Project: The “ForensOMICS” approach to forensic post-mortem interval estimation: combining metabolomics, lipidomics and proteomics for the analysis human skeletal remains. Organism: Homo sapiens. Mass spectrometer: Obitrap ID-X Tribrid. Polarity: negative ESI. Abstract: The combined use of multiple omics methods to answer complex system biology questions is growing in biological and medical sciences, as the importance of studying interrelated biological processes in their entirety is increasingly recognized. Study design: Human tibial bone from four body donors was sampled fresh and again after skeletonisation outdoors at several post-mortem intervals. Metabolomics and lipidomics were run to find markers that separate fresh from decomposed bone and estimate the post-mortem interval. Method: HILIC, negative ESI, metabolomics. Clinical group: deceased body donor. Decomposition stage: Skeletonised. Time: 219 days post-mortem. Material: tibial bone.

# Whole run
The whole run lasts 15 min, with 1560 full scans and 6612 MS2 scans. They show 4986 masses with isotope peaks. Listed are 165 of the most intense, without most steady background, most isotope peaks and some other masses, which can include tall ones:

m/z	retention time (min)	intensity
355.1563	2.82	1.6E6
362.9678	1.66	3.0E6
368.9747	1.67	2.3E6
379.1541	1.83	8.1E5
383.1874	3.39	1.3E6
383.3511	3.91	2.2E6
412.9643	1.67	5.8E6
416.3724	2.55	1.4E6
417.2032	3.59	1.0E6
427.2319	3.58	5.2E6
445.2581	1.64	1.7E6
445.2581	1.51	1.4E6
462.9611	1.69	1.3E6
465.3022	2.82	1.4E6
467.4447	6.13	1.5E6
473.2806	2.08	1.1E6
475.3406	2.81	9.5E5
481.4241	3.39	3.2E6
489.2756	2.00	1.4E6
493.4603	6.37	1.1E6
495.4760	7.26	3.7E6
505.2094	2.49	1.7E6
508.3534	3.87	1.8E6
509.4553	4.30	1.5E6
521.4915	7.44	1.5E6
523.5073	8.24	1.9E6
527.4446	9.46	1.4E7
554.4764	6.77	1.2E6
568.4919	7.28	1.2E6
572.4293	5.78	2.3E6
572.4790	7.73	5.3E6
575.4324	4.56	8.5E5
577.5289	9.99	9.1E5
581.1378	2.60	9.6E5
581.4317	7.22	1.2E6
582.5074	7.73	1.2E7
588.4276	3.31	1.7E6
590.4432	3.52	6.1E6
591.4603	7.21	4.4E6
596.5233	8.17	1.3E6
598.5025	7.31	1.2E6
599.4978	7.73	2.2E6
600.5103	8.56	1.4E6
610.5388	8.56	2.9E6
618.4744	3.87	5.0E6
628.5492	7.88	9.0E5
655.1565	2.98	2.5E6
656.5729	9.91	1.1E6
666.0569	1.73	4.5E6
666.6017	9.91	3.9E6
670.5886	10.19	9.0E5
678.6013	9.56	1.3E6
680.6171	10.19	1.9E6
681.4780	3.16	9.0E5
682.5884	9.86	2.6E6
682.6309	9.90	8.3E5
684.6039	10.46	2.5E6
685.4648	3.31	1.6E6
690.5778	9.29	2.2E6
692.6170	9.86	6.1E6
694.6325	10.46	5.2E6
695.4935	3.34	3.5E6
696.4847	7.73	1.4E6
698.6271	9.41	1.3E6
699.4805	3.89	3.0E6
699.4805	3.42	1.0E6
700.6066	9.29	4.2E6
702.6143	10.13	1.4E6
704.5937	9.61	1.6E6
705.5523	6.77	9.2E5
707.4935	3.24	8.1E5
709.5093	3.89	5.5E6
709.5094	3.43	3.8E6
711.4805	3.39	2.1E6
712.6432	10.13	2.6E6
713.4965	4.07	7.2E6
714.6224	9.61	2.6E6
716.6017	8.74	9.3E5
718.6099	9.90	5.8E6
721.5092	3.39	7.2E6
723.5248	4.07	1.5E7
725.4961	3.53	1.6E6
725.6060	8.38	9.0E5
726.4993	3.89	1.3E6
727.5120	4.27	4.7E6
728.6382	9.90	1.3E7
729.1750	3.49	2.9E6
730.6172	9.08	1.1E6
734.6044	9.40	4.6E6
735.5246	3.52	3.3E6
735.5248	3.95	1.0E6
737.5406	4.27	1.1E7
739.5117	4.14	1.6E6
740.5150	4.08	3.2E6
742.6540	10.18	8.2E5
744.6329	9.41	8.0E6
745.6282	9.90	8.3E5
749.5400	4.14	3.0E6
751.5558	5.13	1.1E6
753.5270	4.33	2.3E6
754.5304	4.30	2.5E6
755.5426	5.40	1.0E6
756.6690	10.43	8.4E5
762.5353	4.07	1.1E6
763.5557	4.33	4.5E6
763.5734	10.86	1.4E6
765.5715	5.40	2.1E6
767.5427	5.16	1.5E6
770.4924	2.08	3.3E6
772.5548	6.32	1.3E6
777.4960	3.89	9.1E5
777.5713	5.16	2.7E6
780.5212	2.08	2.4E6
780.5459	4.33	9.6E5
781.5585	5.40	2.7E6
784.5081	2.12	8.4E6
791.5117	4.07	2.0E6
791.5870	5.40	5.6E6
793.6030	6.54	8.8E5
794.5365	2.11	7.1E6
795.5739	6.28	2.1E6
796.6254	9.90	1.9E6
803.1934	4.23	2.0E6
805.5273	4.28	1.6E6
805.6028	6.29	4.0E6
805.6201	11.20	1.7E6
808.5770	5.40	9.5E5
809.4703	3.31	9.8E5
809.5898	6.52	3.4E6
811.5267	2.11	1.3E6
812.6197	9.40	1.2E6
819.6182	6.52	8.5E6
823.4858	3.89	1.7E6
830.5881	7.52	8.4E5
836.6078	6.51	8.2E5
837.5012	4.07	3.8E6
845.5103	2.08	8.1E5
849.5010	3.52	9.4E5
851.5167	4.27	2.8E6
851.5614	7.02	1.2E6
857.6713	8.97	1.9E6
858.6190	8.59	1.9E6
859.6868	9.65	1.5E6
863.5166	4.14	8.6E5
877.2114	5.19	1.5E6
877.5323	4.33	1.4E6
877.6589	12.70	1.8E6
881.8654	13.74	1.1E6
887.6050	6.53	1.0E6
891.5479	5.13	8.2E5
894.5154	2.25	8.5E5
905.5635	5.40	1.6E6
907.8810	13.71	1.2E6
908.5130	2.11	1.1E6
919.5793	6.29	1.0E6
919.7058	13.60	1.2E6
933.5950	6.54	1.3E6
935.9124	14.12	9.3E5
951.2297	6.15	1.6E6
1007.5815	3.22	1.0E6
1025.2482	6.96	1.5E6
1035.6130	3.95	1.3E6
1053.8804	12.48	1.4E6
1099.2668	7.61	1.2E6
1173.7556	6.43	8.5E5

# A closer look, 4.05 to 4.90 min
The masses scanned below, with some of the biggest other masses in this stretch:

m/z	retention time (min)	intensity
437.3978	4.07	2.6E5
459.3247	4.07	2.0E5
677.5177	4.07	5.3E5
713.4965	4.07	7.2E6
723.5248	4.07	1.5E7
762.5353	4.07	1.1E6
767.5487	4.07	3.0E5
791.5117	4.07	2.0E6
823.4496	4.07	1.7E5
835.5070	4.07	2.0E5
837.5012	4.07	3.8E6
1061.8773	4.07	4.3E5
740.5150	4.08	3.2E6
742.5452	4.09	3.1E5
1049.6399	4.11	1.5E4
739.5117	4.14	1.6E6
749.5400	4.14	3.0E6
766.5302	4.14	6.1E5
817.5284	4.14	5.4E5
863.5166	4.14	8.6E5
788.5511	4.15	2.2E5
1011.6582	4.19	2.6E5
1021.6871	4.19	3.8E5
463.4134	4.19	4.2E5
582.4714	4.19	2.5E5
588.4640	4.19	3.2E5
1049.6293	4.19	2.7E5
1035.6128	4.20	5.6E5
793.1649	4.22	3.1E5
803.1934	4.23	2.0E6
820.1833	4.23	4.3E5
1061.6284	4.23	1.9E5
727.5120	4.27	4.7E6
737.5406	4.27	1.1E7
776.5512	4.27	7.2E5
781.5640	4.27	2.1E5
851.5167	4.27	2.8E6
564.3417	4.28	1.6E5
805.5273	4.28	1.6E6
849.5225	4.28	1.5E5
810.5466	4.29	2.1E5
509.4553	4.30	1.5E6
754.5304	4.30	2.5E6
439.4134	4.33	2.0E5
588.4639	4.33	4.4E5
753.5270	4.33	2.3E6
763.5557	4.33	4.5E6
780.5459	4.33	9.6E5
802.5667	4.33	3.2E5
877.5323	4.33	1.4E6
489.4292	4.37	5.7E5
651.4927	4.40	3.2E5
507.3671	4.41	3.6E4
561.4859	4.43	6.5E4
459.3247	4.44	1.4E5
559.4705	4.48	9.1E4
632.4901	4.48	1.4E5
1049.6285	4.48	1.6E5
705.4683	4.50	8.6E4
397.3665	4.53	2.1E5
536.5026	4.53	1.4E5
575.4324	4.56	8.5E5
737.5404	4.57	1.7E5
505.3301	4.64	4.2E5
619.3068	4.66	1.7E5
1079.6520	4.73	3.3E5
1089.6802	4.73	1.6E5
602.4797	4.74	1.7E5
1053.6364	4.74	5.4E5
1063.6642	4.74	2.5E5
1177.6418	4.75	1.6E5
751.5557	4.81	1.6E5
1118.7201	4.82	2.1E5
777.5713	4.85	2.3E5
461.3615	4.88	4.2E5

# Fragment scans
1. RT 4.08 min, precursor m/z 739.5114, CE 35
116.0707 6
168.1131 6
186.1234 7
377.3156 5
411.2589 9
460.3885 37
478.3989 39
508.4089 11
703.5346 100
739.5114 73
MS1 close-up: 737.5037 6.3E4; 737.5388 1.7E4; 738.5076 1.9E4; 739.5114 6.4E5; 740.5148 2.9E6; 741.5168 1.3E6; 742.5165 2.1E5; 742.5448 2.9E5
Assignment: Mass differences fit HCl to 703.5346.

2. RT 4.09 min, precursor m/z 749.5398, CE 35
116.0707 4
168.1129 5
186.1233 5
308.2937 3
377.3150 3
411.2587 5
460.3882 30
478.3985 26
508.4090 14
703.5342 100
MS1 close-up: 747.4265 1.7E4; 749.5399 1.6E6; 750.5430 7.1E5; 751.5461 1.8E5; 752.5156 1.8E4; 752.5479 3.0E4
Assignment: Ion formula probably C41H73N4O8-. Estimated probability 0.55.
Peak formulas, by exact mass:
  168.1129 = C8H14N3O-
  186.1233 = C8H16N3O2-
  411.2587 = C20H35N4O5-
  460.3882 = C28H50N3O2-
  478.3985 = C28H52N3O3-
  703.5342 = C40H71N4O6- (loss of CH2O2)

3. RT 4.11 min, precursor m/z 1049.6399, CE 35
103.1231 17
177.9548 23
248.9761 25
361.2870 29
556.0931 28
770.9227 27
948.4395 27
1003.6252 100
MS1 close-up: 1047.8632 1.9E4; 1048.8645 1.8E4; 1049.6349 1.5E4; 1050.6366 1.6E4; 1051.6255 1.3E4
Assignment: Mass differences fit CH2O2 to 1003.6252.

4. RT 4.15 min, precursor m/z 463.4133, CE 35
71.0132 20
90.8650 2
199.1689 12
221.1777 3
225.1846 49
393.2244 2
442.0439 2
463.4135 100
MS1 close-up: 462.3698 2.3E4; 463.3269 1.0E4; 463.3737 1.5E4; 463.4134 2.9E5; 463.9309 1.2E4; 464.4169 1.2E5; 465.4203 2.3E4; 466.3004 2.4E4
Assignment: Ion formula probably C30H55O3-. Estimated probability 0.52.
Peak formulas, by exact mass:
  71.0132 = C3H3O2-
  199.1689 = C12H23O2-
  225.1846 = C14H25O2-
  463.4135 = C30H55O3- (precursor)

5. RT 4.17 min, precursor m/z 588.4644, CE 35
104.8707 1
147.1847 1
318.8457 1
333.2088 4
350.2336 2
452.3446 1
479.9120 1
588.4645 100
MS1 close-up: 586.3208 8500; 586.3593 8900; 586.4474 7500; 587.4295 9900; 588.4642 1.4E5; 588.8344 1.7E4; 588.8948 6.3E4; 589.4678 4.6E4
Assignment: Composition C33H66NO5S-; not identified further. A better scan would help confirm this.

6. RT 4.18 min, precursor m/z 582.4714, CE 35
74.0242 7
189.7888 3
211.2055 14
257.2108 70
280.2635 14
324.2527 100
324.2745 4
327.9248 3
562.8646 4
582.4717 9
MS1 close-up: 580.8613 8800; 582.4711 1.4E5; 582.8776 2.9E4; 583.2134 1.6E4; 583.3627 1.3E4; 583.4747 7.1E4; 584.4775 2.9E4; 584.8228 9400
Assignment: Composition C34H64NO6-; not identified further. Estimated probability 0.98.
Peak formulas, by exact mass:
  74.0242 = C2H4NO2-
  211.2055 = C14H27O-
  257.2108 = C15H29O3-
  280.2635 = C18H34NO-
  324.2527 = C19H34NO3-
  582.4717 = C34H64NO6- (precursor)

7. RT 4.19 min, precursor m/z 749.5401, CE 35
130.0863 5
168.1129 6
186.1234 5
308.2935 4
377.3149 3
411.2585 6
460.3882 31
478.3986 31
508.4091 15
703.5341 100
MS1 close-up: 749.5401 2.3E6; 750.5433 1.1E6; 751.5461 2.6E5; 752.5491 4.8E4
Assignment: Ion formula probably C41H73N4O8-. Estimated probability 0.55.
Peak formulas, by exact mass:
  130.0863 = C6H12NO2-
  168.1129 = C8H14N3O-
  186.1234 = C8H16N3O2-
  411.2585 = C20H35N4O5-
  460.3882 = C28H50N3O2-
  478.3986 = C28H52N3O3-
  703.5341 = C40H71N4O6- (loss of CH2O2)

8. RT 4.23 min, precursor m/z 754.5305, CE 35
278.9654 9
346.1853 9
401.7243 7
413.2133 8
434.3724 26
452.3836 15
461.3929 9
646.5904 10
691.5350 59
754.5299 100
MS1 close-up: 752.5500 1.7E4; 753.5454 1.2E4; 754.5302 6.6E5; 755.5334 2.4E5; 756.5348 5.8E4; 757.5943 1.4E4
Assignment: Candidate ion formulas, none certain: C42H78NO6P2- 0.43.

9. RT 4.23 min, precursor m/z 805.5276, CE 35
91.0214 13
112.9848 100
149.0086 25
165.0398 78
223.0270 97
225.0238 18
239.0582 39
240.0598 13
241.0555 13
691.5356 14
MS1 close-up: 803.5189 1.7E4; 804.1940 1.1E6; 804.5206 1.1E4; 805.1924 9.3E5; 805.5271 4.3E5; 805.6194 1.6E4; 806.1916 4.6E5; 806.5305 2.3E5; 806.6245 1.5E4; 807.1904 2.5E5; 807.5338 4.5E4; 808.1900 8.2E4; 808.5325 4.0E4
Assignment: Composition C41H74N4NaO10-; not identified further. This ion alone may not settle the call. Estimated probability 0.91.
Peak formulas, by exact mass:
  112.9848 = C2H2NaO4-

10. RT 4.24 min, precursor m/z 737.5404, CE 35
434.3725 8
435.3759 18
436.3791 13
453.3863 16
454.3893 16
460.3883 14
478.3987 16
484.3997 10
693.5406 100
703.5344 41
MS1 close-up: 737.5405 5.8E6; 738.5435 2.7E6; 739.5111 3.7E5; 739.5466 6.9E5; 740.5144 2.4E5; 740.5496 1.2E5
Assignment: Composition C40H73N4O8-; not identified further. A better scan would help confirm this.

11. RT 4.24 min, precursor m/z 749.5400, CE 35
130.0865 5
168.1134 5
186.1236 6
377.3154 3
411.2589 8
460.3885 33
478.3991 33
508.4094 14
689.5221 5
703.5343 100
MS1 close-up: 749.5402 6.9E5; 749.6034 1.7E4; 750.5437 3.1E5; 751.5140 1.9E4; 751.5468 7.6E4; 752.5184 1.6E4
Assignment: Ion formula probably C41H73N4O8-. Estimated probability 0.55.
Peak formulas, by exact mass:
  130.0865 = C6H12NO2-
  168.1134 = C8H14N3O-
  186.1236 = C8H16N3O2-
  411.2589 = C20H35N4O5-
  460.3885 = C28H50N3O2-
  689.5221 = C39H69N4O6- (loss of C2H4O2)
  703.5343 = C40H71N4O6- (loss of CH2O2)

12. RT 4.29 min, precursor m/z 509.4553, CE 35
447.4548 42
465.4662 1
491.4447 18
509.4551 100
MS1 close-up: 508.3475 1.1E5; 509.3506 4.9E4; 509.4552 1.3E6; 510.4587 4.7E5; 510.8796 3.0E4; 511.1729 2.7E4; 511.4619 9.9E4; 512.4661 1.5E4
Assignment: Ion C32H61O4-, likely [M-H]- of C32H62O4; structure open. Estimated probability 0.98.
Peak formulas, by exact mass:
  447.4548 = C31H59O- (loss of CH2O3)
  491.4447 = C32H59O3- (loss of H2O)
  509.4551 = C32H61O4- (precursor)
Candidates for C32H62O4 [M-H]-, with the chance of each:
  dotriacontanedioic acid, O=C(O)CCCCCCCCCCCCCCCCCCCCCCCCCCCCCCC(=O)O (30%)
  15,16-dimethyltriacontanedioic acid, CC(CCCCCCCCCCCCCC(=O)O)C(C)CCCCCCCCCCCCCC(=O)O (4%)
  none of these (66%)

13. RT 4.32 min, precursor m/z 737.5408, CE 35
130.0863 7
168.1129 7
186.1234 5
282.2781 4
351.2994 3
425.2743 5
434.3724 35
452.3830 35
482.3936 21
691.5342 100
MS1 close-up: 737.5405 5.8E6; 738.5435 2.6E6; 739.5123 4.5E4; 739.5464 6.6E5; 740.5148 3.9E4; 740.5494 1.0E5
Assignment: Composition C40H73N4O8-; not identified further. Estimated probability 0.95.
Peak formulas, by exact mass:
  130.0863 = C6H12NO2-
  168.1129 = C8H14N3O-
  186.1234 = C8H16N3O2-
  425.2743 = C21H37N4O5-
  434.3724 = C26H48N3O2-
  452.3830 = C26H50N3O3-
  482.3936 = C27H52N3O4-
  691.5342 = C39H71N4O6- (loss of CH2O2)

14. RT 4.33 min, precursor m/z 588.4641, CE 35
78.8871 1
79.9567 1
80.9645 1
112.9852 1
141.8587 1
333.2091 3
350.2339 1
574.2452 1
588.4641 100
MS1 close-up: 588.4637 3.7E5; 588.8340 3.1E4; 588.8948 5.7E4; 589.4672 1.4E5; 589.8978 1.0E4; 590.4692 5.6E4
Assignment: Composition C33H66NO5S-; not identified further. Estimated probability 1.00.
Peak formulas, by exact mass:
  80.9645 = HO3S-
  333.2091 = C17H33O4S-
  350.2339 = C17H36NO4S-
  588.4641 = C33H66NO5S- (precursor)

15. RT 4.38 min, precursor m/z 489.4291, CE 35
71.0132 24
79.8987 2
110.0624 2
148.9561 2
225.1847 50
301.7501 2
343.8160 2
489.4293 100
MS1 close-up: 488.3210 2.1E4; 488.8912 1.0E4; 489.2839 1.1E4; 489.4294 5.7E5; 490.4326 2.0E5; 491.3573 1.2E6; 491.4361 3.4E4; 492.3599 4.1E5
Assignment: Ion formula probably C32H57O3-. Estimated probability 0.77.
Peak formulas, by exact mass:
  71.0132 = C3H3O2-
  225.1847 = C14H25O2-
  489.4293 = C32H57O3- (precursor)

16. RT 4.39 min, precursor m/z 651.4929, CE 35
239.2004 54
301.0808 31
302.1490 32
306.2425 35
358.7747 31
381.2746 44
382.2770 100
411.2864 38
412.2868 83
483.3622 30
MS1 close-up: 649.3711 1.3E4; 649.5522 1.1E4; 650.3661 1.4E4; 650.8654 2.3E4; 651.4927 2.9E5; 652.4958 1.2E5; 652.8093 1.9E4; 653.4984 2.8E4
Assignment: Tentatively CC(C)CCCCCCCC=CCCC(=O)OC(CCCCCCCCCCCC(C)C)CC(=O)NCC(=O)NC(CO)C(=O)O or a related isomer (C37H68N2O7, [M-H]-). A better scan would help confirm this. Estimated probability 0.52.
Peak formulas, by exact mass:
  239.2004 = C15H27O2-
  306.2425 = C19H32NO2-
  381.2746 = C21H37N2O4-
  382.2770 = C18H40NO7-
  411.2864 = C22H39N2O5-
Candidates for C37H68N2O7 [M-H]-, with the chance of each:
  CC(C)CCCCCCCC=CCCC(=O)OC(CCCCCCCCCCCC(C)C)CC(=O)NCC(=O)NC(CO)C(=O)O (33%)
  CCCCCC=CCCCCCCCC(=O)OC(CCCCCCCC)CCCCCCCC(=O)NCC(=O)NC(CO)C(=O)O (17%)
  none of these (50%)

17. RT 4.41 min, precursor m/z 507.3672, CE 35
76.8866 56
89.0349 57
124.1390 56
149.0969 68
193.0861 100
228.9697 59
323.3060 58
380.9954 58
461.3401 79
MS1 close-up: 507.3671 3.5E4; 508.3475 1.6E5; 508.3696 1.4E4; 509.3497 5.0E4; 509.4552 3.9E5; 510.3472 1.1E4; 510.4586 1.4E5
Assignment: Composition C30H51O6-; not identified further. A better scan would help confirm this. Much of the strong signal is not assigned to this ion.

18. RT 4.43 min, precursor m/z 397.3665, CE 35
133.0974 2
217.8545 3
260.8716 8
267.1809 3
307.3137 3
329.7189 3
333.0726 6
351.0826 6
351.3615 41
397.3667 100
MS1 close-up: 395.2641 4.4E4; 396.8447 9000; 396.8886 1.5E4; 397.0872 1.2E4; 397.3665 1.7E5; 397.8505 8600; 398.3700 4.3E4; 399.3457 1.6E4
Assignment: Ion formula probably C25H49O3-. Estimated probability 0.88.
Peak formulas, by exact mass:
  351.3615 = C24H47O- (loss of CH2O2)
  397.3667 = C25H49O3- (precursor)

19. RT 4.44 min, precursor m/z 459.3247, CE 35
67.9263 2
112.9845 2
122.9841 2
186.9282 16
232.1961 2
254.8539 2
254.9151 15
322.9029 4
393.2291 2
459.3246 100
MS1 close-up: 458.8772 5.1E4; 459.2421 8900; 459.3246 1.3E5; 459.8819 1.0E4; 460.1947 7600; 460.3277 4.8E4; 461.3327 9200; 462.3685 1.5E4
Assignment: Ion formula probably C32H43O2-. This ion alone may not settle the call.

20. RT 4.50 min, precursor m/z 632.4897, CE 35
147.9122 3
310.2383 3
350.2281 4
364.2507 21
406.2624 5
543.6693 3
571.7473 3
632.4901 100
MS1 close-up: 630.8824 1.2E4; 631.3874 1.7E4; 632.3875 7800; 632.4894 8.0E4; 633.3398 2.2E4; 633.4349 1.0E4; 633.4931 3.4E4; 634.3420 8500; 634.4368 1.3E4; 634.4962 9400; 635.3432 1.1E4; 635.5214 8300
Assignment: Ion C35H70NO6S-, likely [M-H]- of C35H71NO6S; structure open. Estimated probability 0.78. Class: Fatty Acyls. A better scan would help confirm this.
Peak formulas, by exact mass:
  310.2383 = C18H32NO3-
  364.2507 = C18H38NO4S-
  406.2624 = C20H40NO5S-
  632.4901 = C35H70NO6S- (precursor)
Candidates for C35H71NO6S [M-H]-, with the chance of each:
  CC(C)CCCCCCCCCCCCC(O)C(CS(=O)(=O)O)NC(=O)CC(O)CCCCCCCCCCCC(C)C (in silico) (14%)
  none of these (86%)

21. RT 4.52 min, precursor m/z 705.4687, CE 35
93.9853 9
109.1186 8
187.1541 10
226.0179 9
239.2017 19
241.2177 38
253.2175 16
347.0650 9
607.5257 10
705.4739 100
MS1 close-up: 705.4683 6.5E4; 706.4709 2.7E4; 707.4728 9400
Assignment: Ion formula probably C37H70O10P-. Estimated probability 0.57.
Peak formulas, by exact mass:
  239.2017 = C15H27O2-
  241.2177 = C15H29O2-
  253.2175 = C16H29O2-
  705.4739 = C37H70O10P- (precursor)

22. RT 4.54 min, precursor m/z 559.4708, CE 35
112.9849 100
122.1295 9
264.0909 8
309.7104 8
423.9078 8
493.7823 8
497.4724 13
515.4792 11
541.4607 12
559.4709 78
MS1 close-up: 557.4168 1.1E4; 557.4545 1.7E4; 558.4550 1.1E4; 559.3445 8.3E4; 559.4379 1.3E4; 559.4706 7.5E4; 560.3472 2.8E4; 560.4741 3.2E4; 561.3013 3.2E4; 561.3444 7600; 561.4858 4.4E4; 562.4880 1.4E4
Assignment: Ion C36H63O4-, likely [M-H]- of C36H64O4; structure open. The spectrum may be mixed.

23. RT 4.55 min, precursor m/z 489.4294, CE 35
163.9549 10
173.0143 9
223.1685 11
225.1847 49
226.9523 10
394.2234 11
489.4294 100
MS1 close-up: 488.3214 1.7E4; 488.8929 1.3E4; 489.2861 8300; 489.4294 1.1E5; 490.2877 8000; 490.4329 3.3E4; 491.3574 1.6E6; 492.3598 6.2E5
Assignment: Ion formula probably C32H57O3-. A better scan would help confirm this. Estimated probability 0.89.
Peak formulas, by exact mass:
  223.1685 = C14H23O2-
  225.1847 = C14H25O2-
  489.4294 = C32H57O3- (precursor)

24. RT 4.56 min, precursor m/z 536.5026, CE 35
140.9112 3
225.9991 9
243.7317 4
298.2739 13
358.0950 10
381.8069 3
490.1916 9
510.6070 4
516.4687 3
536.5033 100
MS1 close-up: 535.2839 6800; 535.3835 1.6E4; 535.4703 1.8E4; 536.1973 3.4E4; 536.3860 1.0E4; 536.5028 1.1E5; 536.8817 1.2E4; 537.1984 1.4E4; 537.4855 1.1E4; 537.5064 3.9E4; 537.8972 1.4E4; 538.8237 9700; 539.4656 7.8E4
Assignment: Ion C34H66NO3-, likely [M-H]- of C34H67NO3; structure open.

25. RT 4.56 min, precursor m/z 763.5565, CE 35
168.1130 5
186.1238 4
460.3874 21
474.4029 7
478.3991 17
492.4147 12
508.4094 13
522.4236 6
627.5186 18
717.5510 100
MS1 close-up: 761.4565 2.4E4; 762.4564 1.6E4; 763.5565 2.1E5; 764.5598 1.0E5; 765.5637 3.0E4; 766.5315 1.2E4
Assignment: Ion formula probably C40H80N2O9P-. A better scan would help confirm this. Estimated probability 0.75.
Peak formulas, by exact mass:
  460.3874 = C26H55NO3P-
  478.3991 = C26H57NO4P-
  492.4147 = C27H59NO4P-
  508.4094 = C27H59NO5P-
  717.5510 = C39H78N2O7P- (loss of CH2O2)

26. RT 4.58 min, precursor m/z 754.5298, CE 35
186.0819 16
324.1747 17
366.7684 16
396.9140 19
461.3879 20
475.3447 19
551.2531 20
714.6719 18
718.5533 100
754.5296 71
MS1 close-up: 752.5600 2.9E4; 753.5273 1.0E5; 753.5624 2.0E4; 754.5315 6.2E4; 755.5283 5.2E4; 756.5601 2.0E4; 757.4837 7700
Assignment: This mass peaks at the same time as that of scan 10, and together they fit one molecule, C39H72N4O6, as [M+HCOO]- there and [M+NO3]- here. Without that clue: Mass differences fit HCl to 718.5533.

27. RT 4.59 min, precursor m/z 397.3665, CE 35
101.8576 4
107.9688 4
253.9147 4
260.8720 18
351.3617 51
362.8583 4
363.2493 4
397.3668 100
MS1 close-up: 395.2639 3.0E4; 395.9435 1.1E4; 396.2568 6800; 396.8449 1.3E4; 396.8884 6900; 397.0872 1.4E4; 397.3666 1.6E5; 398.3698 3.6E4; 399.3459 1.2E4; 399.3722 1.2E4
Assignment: Ion formula probably C25H49O3-. Estimated probability 0.59.
Peak formulas, by exact mass:
  351.3617 = C24H47O- (loss of CH2O2)
  397.3668 = C25H49O3- (precursor)

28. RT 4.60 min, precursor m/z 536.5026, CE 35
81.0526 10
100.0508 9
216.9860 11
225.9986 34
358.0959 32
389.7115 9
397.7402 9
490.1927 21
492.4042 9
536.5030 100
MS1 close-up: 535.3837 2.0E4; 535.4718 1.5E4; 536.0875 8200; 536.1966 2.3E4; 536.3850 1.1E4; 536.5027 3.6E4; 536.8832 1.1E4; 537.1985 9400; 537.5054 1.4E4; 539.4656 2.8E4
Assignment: Ion formula probably C34H66NO3-. A better scan would help confirm this. Much of the strong signal is not assigned to this ion. The spectrum may be mixed.

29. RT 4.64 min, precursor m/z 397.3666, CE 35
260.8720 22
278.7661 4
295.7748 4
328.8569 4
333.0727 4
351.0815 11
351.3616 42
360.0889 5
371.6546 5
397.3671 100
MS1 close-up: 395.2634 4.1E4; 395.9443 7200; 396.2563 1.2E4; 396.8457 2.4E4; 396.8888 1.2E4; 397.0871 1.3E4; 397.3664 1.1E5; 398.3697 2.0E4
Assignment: Ion formula probably C25H49O3-.

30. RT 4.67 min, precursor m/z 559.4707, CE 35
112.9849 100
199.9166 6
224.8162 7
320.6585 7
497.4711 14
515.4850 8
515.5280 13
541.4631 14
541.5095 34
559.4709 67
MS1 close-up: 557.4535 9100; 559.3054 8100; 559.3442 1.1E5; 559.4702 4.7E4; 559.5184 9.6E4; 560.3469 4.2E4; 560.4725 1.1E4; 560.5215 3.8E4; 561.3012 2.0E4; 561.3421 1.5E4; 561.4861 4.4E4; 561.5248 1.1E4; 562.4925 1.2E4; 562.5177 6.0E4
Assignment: Composition C36H63O4-; not identified further. A better scan would help confirm this. The spectrum may be mixed.

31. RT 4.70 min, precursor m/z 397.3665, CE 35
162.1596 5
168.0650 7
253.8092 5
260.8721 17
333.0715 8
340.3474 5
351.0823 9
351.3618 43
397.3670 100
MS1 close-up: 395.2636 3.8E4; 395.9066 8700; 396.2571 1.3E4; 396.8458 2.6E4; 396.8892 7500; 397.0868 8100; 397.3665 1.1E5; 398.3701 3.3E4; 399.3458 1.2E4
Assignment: Ion formula probably C25H49O3-.

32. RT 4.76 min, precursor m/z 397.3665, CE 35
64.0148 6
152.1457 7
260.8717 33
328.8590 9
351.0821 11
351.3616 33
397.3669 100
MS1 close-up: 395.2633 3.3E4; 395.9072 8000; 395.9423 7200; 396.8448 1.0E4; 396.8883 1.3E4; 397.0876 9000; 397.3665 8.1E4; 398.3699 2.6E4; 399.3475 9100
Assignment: Ion formula probably C25H49O3-.

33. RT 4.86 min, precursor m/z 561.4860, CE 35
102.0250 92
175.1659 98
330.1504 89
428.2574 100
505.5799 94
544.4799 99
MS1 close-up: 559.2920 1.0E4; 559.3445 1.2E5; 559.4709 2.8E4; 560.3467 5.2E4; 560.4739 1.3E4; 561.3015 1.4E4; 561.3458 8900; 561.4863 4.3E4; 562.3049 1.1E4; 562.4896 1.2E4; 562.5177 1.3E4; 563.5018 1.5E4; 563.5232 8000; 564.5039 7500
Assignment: Ion formula probably C36H65O4-. This ion alone may not settle the call. Much of the strong signal is not assigned to this ion.

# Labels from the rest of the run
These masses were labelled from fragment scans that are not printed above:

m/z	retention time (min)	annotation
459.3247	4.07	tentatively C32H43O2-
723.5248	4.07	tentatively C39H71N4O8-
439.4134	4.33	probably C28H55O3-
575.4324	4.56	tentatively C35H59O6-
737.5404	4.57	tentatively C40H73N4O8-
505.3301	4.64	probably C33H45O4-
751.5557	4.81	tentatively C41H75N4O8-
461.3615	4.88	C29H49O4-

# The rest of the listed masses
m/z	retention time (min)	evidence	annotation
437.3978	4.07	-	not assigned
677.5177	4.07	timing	probably [M-H]- of the molecule that gives 723.5248 (tentatively C38H70N4O6)
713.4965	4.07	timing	probably [M+Cl]- of the molecule that gives 723.5248 (tentatively C38H70N4O6)
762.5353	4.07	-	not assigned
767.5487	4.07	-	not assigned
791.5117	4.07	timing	probably [M+HCOO+HCOONa]- of the molecule that gives 723.5248 (tentatively C38H70N4O6)
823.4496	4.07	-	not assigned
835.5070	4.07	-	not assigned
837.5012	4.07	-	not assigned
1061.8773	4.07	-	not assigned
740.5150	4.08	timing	probably [M+NO3]- of the molecule that gives 723.5248 (tentatively C38H70N4O6)
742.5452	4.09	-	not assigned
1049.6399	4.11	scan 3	not assigned
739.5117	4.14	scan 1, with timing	probably [M+Cl]- of the molecule that gives 749.5400 (tentatively C40H72N4O6)
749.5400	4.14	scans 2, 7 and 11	tentatively C41H73N4O8-, which with 739.5117, 766.5302 and 817.5284 fits [M+HCOO]- of C40H72N4O6
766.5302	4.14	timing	probably [M+NO3]- of the molecule that gives 749.5400 (tentatively C40H72N4O6)
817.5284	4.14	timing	probably [M+HCOO+HCOONa]- of the molecule that gives 749.5400 (tentatively C40H72N4O6)
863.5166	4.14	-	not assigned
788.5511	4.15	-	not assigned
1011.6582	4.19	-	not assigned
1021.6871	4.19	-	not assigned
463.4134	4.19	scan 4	tentatively C30H55O3-
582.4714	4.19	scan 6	C34H64NO6-
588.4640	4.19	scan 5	probably C33H66NO5S-
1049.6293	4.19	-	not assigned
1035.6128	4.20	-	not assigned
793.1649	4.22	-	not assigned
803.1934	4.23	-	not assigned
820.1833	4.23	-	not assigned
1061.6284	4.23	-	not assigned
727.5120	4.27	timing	probably [M+Cl]- of the molecule that gives 737.5406 (C39H72N4O6)
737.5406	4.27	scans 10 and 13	probably C40H73N4O8-, which with 727.5120, 754.5304 and 805.5273 fits [M+HCOO]- of C39H72N4O6
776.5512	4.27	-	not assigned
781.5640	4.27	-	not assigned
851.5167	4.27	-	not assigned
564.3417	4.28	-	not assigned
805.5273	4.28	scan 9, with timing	probably [M+HCOO+HCOONa]- of the molecule that gives 737.5406 (C39H72N4O6)
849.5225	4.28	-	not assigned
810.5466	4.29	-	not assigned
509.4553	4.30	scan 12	probably C32H62O4 [M-H]-
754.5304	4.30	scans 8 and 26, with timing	probably [M+NO3]- of the molecule that gives 737.5406 (C39H72N4O6)
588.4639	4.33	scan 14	C33H66NO5S-
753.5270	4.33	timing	probably [M+Cl]- of the molecule that gives 763.5557 (tentatively C39H79N2O7P)
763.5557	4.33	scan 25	tentatively C40H80N2O9P-, which with 753.5270 and 780.5459 fits [M+HCOO]- of C39H79N2O7P
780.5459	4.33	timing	probably [M+NO3]- of the molecule that gives 763.5557 (tentatively C39H79N2O7P)
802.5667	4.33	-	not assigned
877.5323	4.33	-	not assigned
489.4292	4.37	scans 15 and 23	tentatively C32H57O3-
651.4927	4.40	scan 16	tentatively CC(C)CCCCCCCC=CCCC(=O)OC(CCCCCCCCCCCC(C)C)CC(=O)NCC(=O)NC(CO)C(=O)O or an isomer, C37H68N2O7 [M-H]-
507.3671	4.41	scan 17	probably C30H51O6- (the spectrum may be mixed)
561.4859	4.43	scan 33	tentatively C36H65O4- (the spectrum may be mixed)
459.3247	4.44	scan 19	tentatively C32H43O2-
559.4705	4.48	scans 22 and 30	probably C36H64O4 [M-H]- (the spectrum may be mixed)
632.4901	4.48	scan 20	probably C35H71NO6S [M-H]-
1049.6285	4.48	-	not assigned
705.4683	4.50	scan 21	tentatively C37H70O10P-
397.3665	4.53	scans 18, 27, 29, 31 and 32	tentatively C25H49O3-
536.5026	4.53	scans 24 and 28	probably C34H67NO3 [M-H]-
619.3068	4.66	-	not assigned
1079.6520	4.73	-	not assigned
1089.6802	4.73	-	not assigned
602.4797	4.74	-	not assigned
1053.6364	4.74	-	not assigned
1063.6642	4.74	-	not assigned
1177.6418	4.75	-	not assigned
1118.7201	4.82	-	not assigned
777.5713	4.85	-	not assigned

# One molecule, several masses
- At 4.07 min, 5 masses probably come from one molecule, C38H70N4O6: 723.5248 [M+HCOO]-, 677.5177 [M-H]-, 713.4965 [M+Cl]-, 740.5150 [M+NO3]- and 791.5117 [M+HCOO+HCOONa]-.
- At 4.14 min, 4 masses probably come from one molecule, C40H72N4O6: 749.5400 [M+HCOO]-, 739.5117 [M+Cl]-, 766.5302 [M+NO3]- and 817.5284 [M+HCOO+HCOONa]-.
- At 4.27 min, 4 masses probably come from one molecule, C39H72N4O6: 737.5406 [M+HCOO]-, 727.5120 [M+Cl]-, 754.5304 [M+NO3]- and 805.5273 [M+HCOO+HCOONa]-.
- At 4.33 min, 3 masses probably come from one molecule, C39H79N2O7P: 763.5557 [M+HCOO]-, 753.5270 [M+Cl]- and 780.5459 [M+NO3]-.